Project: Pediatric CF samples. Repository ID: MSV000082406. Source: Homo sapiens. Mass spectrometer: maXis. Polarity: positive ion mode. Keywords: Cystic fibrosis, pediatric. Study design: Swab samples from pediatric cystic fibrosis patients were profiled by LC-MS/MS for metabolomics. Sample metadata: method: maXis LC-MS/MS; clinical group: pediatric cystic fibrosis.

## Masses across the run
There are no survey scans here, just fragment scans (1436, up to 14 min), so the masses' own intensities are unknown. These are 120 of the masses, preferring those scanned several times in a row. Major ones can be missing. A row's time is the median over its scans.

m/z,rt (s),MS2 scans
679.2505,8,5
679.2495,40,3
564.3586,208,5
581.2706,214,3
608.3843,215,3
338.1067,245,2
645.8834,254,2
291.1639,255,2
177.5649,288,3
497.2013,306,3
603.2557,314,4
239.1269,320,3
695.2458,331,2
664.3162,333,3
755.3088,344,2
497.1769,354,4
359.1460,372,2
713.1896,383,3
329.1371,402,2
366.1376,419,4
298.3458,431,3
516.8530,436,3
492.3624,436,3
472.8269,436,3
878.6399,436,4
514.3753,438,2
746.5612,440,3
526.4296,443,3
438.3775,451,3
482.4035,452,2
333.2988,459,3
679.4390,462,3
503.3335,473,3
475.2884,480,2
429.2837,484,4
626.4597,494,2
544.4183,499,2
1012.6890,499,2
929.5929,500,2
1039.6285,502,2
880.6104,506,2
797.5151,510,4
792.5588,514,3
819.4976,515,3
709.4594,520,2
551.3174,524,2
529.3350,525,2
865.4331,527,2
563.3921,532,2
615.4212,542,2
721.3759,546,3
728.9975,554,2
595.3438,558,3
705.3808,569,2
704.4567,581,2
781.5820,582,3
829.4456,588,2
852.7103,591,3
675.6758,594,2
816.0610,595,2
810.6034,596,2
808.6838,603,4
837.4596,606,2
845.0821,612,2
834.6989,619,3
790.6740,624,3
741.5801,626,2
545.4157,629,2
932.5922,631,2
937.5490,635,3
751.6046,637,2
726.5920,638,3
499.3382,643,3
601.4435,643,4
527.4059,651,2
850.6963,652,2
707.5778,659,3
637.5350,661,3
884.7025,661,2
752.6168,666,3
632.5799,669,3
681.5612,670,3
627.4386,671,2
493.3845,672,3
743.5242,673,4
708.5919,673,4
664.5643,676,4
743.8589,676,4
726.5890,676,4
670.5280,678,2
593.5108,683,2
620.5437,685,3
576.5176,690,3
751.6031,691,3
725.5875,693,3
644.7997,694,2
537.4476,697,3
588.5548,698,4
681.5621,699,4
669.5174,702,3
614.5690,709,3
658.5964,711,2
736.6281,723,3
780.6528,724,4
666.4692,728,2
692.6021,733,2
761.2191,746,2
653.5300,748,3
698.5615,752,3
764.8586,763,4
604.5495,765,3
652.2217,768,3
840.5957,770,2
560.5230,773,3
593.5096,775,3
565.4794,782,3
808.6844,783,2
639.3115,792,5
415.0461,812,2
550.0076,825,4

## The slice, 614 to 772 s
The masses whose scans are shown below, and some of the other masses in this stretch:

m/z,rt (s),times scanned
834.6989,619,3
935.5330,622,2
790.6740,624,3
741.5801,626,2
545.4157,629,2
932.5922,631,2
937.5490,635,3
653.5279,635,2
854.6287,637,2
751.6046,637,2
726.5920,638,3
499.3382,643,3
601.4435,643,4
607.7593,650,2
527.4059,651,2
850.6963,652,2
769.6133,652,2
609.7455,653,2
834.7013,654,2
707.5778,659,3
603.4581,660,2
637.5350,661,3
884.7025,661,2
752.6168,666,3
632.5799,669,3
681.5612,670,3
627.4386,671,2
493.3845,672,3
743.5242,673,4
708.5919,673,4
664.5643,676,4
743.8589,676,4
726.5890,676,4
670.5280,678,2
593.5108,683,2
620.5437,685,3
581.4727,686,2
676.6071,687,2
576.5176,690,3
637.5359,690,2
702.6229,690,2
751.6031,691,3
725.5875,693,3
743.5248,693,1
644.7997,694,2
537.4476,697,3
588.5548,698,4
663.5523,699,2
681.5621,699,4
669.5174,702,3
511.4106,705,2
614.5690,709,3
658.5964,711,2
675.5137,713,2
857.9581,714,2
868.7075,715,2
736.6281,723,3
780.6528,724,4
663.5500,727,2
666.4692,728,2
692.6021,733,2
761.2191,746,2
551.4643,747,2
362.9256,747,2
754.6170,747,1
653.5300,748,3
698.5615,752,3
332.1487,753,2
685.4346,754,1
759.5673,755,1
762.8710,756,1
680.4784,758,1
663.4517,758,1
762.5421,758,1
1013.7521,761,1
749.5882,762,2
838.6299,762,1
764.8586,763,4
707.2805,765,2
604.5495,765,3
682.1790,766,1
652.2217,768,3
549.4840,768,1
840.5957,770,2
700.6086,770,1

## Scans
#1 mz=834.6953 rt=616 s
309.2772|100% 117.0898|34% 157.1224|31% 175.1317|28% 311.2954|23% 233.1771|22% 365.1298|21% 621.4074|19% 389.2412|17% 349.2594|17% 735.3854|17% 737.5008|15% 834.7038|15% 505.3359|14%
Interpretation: By mass alone: 157.1224 C9H17O2+. Formula: undetermined. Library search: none.

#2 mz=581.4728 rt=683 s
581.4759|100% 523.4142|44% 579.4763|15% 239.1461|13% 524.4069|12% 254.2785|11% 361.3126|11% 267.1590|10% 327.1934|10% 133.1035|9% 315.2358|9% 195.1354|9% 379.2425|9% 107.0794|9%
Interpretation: Ion formula probably C33H66NaO6+. Another ion of the same compound would help confirm this.

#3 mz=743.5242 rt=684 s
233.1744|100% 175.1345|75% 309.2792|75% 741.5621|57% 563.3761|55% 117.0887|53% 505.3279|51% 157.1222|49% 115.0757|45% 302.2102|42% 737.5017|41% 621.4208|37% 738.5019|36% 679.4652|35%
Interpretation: By mass alone: 157.1222 C9H17O2+, 115.0757 C6H11O2+. Formula: undetermined. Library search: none.

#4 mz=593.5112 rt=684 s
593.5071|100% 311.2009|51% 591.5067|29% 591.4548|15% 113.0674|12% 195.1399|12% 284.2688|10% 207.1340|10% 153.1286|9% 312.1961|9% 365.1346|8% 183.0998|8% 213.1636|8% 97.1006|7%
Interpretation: Ion formula probably C35H70NaO5+. Another ion of the same compound would help confirm this.

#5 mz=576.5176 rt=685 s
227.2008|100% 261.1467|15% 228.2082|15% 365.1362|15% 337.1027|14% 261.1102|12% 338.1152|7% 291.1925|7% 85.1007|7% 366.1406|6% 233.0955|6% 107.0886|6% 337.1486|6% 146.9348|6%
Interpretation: C33H70NO6+; most likely C33H66O6 as [M+NH4]+. No structure assigned. Confidence 0.85. Likely class: Fatty Acyls. This scan alone may not settle the call.
Peaks:
m/z 85.1007 C6H13+
m/z 227.2008 C14H27O2+
Chance of each structure for C33H66O6 [M+NH4]+:
2-[2-[2-(2-tridecoxyethoxy)ethoxy]ethoxy]ethyl dodecanoate, CCCCCCCCCCCCCOCCOCCOCCOCCOC(=O)CCCCCCCCCCC (44%)
other (56%)

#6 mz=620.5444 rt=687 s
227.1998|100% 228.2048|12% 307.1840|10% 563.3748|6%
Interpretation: Tentatively CCCCCCCCCCCCCOCCOCCOCCOCCOCCOC(=O)CCCCCCCCCCC or a related isomer (C35H70O7, [M+NH4]+). Confidence 0.56.
Peaks:
m/z 227.1998 C14H27O2+

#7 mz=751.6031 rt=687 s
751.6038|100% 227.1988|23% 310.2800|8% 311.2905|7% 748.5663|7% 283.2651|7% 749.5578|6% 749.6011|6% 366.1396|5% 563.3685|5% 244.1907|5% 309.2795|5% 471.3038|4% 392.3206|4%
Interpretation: Formula: undetermined. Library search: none.

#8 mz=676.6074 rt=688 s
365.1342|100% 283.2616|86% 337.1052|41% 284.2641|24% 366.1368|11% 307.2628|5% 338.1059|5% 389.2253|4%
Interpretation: Ion formula probably C39H82NO7+.

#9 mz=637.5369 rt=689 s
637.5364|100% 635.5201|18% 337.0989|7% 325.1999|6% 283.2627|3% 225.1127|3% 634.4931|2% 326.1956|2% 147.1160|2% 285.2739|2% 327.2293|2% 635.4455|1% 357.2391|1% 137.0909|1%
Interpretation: Ion formula probably C39H73O6+. This scan alone may not settle the call.

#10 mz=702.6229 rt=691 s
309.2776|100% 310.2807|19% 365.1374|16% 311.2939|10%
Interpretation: Ion formula probably C41H84NO7+. Confidence 0.55.
Peaks:
m/z 309.2776 C20H37O2+
m/z 311.2939 C20H39O2+

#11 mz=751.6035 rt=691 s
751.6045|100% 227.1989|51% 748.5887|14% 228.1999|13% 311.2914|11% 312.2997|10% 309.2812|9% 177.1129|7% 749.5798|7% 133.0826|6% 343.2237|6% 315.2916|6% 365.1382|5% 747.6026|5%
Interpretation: Formula: undetermined. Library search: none.

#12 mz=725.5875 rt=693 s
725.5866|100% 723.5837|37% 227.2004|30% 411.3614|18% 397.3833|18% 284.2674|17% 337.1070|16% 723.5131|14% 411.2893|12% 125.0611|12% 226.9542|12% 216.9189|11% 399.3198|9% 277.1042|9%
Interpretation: Ion formula probably C41H82NaO8+. Another ion of the same compound would help confirm this.

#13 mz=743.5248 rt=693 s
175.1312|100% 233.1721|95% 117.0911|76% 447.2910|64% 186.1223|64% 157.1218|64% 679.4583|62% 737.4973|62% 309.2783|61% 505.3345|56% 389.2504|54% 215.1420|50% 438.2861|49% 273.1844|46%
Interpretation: By mass alone: 157.1218 C9H17O2+, 117.0911 C6H13O2+. Formula: undetermined. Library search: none.

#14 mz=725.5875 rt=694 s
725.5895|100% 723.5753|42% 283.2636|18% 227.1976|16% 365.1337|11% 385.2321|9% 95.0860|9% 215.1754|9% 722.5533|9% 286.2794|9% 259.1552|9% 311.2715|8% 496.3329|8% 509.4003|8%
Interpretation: Ion formula probably C41H82NaO8+. Another ion of the same compound would help confirm this.

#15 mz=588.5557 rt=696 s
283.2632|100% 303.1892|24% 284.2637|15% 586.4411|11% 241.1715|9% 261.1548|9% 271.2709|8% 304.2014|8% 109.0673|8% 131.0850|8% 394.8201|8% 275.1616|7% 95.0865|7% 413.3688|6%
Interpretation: C35H74NO5+; most likely C35H70O5 as [M+NH4]+. No structure assigned. This scan alone may not settle the call. Confidence 0.83.
Peaks:
m/z 131.0850 C10H11+
m/z 283.2632 C18H35O2+
Chance of each structure for C35H70O5 [M+NH4]+:
2-[2-(2-tridecoxyethoxy)ethoxy]ethyl hexadecanoate, CCCCCCCCCCCCCCCC(=O)OCCOCCOCCOCCCCCCCCCCCCC (42%)
other (58%)

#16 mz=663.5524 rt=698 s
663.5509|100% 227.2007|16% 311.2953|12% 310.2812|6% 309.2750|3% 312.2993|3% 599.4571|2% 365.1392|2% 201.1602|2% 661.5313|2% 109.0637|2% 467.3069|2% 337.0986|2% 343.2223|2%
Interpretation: Ion formula probably C41H75O6+.

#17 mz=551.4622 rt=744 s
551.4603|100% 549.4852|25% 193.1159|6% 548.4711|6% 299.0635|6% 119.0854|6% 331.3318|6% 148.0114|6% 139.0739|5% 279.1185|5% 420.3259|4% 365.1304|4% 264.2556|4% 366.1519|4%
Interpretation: Ion formula probably C32H64NaO5+. Another ion of the same compound would help confirm this.

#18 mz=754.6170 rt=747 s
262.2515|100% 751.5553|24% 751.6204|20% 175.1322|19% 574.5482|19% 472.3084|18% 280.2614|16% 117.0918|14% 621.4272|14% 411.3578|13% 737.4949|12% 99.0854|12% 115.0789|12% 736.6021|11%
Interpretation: C44H84NO8+; most likely C44H83NO8 as [M+H]+. No structure assigned.

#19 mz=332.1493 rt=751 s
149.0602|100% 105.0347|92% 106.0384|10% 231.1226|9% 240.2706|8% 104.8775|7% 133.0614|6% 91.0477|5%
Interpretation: Composition C18H22NO5+; not identified further. This scan alone may not settle the call.

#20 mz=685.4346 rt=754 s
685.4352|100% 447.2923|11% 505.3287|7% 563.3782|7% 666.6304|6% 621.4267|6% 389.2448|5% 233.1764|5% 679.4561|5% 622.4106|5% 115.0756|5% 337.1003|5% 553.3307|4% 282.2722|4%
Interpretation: Ion formula probably C42H63NaO4P+. Another ion of the same compound would help confirm this.

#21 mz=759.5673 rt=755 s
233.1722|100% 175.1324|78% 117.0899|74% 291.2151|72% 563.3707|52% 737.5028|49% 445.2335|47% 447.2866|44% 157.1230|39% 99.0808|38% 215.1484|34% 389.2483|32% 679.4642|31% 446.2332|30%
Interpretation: By mass alone: 99.0808 C6H11O+. Formula: undetermined. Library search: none.

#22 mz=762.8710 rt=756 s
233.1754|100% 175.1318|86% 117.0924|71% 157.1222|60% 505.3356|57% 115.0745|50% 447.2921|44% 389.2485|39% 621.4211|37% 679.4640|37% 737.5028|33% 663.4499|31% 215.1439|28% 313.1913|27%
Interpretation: By mass alone: 157.1222 C9H17O2+. Formula: undetermined. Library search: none.

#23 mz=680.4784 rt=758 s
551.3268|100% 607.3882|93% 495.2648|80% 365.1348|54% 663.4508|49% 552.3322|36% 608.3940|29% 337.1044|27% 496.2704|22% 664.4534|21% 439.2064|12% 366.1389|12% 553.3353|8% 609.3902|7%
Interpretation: Likely Tris(2,4-di-tert-butylphenyl)phosphate, CC(C)(C)c1ccc(OP(=O)(Oc2ccc(C(C)(C)C)cc2C(C)(C)C)Oc2ccc(C(C)(C)C)cc2C(C)(C)C)c(C(C)(C)C)c1 (C42H63O4P, [M+NH4]+). Confidence 0.75. Likely class: Organic phosphoric acids and derivatives. This scan alone may not settle the call.
Peaks:
m/z 495.2648 C30H40O4P+
m/z 551.3268 C34H48O4P+
m/z 607.3882 C38H56O4P+ (C4H11N lost)
m/z 663.4508 C42H64O4P+ (NH3 lost)
Chance of each structure for C42H63O4P [M+NH4]+:
Tris(2,4-di-tert-butylphenyl)phosphate, CC(C)(C)c1ccc(OP(=O)(Oc2ccc(C(C)(C)C)cc2C(C)(C)C)Oc2ccc(C(C)(C)C)cc2C(C)(C)C)c(C(C)(C)C)c1 (75%)
other (25%)

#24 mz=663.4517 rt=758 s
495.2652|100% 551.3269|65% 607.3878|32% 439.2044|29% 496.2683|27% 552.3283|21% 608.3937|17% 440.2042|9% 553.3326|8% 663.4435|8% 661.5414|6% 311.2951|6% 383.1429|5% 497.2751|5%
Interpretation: Comes out with scan 23, and the two masses fit one molecule, C42H63O4P, as [M+NH4]+ there and [M+H]+ here. [M+H]+, C42H63O4P, CC(C)(C)c1ccc(OP(=O)(Oc2ccc(C(C)(C)C)cc2C(C)(C)C)Oc2ccc(C(C)(C)C)cc2C(C)(C)C)c(C(C)(C)C)c1, Tris(2,4-di-tert-butylphenyl)phosphate [level 2] A positional isomer or stereoisomer could give the same spectrum. Class: Organic acids and derivatives > Organic phosphoric acids and derivatives.
Peaks:
m/z 495.2652 C30H40O4P+
m/z 551.3269 C34H48O4P+
m/z 607.3878 C38H56O4P+ (C4H8 lost)

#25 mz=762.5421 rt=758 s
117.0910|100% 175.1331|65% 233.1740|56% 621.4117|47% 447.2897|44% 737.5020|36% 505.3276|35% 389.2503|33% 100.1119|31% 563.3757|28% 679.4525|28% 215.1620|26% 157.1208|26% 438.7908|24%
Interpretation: By mass alone: 117.0910 C6H13O2+, 100.1119 C6H14N+. Formula: undetermined. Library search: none.

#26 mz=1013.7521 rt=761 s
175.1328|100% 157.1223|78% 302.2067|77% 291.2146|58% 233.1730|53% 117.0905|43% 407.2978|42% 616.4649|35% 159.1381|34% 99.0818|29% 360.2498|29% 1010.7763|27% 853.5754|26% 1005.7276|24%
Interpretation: By mass alone: 159.1381 C9H19O2+, 157.1223 C9H17O2+. Formula: undetermined. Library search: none.

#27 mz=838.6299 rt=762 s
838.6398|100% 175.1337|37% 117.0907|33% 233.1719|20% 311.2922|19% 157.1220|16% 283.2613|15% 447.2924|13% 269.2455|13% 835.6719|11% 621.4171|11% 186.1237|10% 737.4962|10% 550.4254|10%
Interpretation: Ion formula probably C46H89NNaO10+. Another ion of the same compound would help confirm this. Confidence 0.69.
Peaks:
m/z 117.0907 C6H13O2+
m/z 157.1220 C9H17O2+
m/z 269.2455 C17H33O2+
m/z 283.2613 C18H35O2+
m/z 311.2922 C20H39O2+
m/z 838.6398 C46H89NNaO10+ precursor

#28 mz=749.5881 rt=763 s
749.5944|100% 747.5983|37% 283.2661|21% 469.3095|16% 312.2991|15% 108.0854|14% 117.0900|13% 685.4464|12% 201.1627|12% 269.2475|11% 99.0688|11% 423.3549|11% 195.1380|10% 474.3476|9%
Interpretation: Formula: undetermined. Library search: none.

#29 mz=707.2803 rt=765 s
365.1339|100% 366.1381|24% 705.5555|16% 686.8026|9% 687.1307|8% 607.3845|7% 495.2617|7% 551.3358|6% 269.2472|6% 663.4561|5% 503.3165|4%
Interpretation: Ion formula probably C40H44NaO10+. Confidence 0.57.
Peaks:
m/z 269.2472 C17H33O2+
m/z 365.1339 C20H22NaO5+
m/z 495.2617 C35H36NaO+

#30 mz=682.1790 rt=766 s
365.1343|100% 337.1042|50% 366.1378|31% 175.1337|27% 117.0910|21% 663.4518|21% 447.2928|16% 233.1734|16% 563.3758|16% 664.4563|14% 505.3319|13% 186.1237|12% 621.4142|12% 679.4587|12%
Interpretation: By mass alone: 117.0910 C6H13O2+. Formula: undetermined. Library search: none.

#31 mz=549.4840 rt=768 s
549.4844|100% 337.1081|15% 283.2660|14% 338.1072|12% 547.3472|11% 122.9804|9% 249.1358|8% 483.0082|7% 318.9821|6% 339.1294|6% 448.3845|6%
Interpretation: Ion formula probably C33H66NaO4+. Another ion of the same compound would help confirm this.

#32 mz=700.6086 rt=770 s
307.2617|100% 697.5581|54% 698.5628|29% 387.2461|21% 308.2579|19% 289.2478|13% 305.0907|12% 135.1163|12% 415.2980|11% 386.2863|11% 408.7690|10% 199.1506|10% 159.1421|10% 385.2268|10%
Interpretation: Ion formula probably C41H82NO7+. This scan alone may not settle the call.

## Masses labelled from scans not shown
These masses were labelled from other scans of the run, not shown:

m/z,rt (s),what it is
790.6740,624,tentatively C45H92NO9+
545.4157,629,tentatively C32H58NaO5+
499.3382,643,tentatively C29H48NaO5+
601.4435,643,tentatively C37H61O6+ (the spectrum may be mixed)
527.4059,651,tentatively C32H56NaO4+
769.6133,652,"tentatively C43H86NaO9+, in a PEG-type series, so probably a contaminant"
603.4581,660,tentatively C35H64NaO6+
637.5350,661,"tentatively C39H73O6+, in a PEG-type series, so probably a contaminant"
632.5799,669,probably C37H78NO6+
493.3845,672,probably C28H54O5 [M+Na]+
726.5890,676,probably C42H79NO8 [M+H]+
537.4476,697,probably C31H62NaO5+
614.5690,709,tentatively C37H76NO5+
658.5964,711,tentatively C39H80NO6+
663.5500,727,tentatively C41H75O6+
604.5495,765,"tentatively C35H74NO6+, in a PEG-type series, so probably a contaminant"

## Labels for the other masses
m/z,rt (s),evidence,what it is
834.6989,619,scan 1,no label
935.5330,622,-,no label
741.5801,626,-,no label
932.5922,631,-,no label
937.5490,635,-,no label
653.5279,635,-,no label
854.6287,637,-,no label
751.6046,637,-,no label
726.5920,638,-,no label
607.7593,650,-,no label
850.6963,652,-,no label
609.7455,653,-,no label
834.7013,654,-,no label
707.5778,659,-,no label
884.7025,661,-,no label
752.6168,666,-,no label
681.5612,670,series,"probably an ethoxylated polymer, one of a series with steps of C2H4O"
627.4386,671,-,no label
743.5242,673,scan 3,no label
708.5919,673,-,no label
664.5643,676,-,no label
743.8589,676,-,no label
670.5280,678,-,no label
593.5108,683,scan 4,"tentatively C35H70NaO5+, in a PEG-type series, so probably a contaminant"
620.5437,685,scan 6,"tentatively CCCCCCCCCCCCCOCCOCCOCCOCCOCCOC(=O)CCCCCCCCCCC or an isomer, C35H70O7 [M+NH4]+, usually a lab contaminant"
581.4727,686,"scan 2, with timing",probably [M+Na]+ of the molecule that gives 576.5176 (C33H66O6)
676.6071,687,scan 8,tentatively C39H82NO7+
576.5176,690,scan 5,probably C33H66O6 [M+NH4]+
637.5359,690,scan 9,"tentatively C39H73O6+, in a PEG-type series, so probably a contaminant"
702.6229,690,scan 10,tentatively C41H84NO7+
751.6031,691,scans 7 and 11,no label
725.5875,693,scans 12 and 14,"tentatively C41H82NaO8+, in a PEG-type series, so probably a contaminant"
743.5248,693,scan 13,no label
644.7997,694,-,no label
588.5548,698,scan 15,probably C35H70O5 [M+NH4]+
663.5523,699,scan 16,tentatively C41H75O6+
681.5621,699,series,"probably an ethoxylated polymer, one of a series with steps of C2H4O"
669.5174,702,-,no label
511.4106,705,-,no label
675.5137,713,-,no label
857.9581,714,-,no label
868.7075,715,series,"probably an ethoxylated polymer, one of a series with steps of C2H4O"
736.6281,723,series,"probably an ethoxylated polymer, one of a series with steps of C2H4O"
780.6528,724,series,"probably an ethoxylated polymer, one of a series with steps of C2H4O"
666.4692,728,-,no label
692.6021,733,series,"probably an ethoxylated polymer, one of a series with steps of C2H4O"
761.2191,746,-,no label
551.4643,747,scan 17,tentatively C32H64NaO5+
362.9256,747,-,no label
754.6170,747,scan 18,probably C44H83NO8 [M+H]+
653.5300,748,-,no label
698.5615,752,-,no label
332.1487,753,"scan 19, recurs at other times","probably C18H22NO5+ (perhaps background, or a peak's tail)"
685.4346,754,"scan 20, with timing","probably [M+Na]+ of the molecule that gives 663.4517 (putatively Tris(2,4-di-tert-butylphenyl)phosphate), usually a lab contaminant"
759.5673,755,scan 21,no label
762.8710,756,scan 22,no label
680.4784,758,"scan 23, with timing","probably [M+NH4]+ of the molecule that gives 663.4517 (putatively Tris(2,4-di-tert-butylphenyl)phosphate), usually a lab contaminant"
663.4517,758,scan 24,"putatively Tris(2,4-di-tert-butylphenyl)phosphate, C42H63O4P [M+H]+, usually a lab contaminant"
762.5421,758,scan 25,no label
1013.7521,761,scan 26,no label
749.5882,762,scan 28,no label
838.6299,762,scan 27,tentatively C46H89NNaO10+
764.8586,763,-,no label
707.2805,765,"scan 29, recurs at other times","tentatively C40H44NaO10+ (perhaps background, or a peak's tail)"
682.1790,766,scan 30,no label
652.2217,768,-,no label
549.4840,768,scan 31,"tentatively C33H66NaO4+, in a PEG-type series, so probably a contaminant"
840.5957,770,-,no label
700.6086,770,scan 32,tentatively C41H82NO7+

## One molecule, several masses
- At 690 s, 2 masses probably come from one molecule, C33H66O6: 576.5176 [M+NH4]+ and 581.4727 [M+Na]+.
- At 758 s, 3 masses probably come from one molecule, putatively Tris(2,4-di-tert-butylphenyl)phosphate (C42H63O4P), usually a lab contaminant: 663.4517 [M+H]+, 685.4346 [M+Na]+ and 680.4784 [M+NH4]+.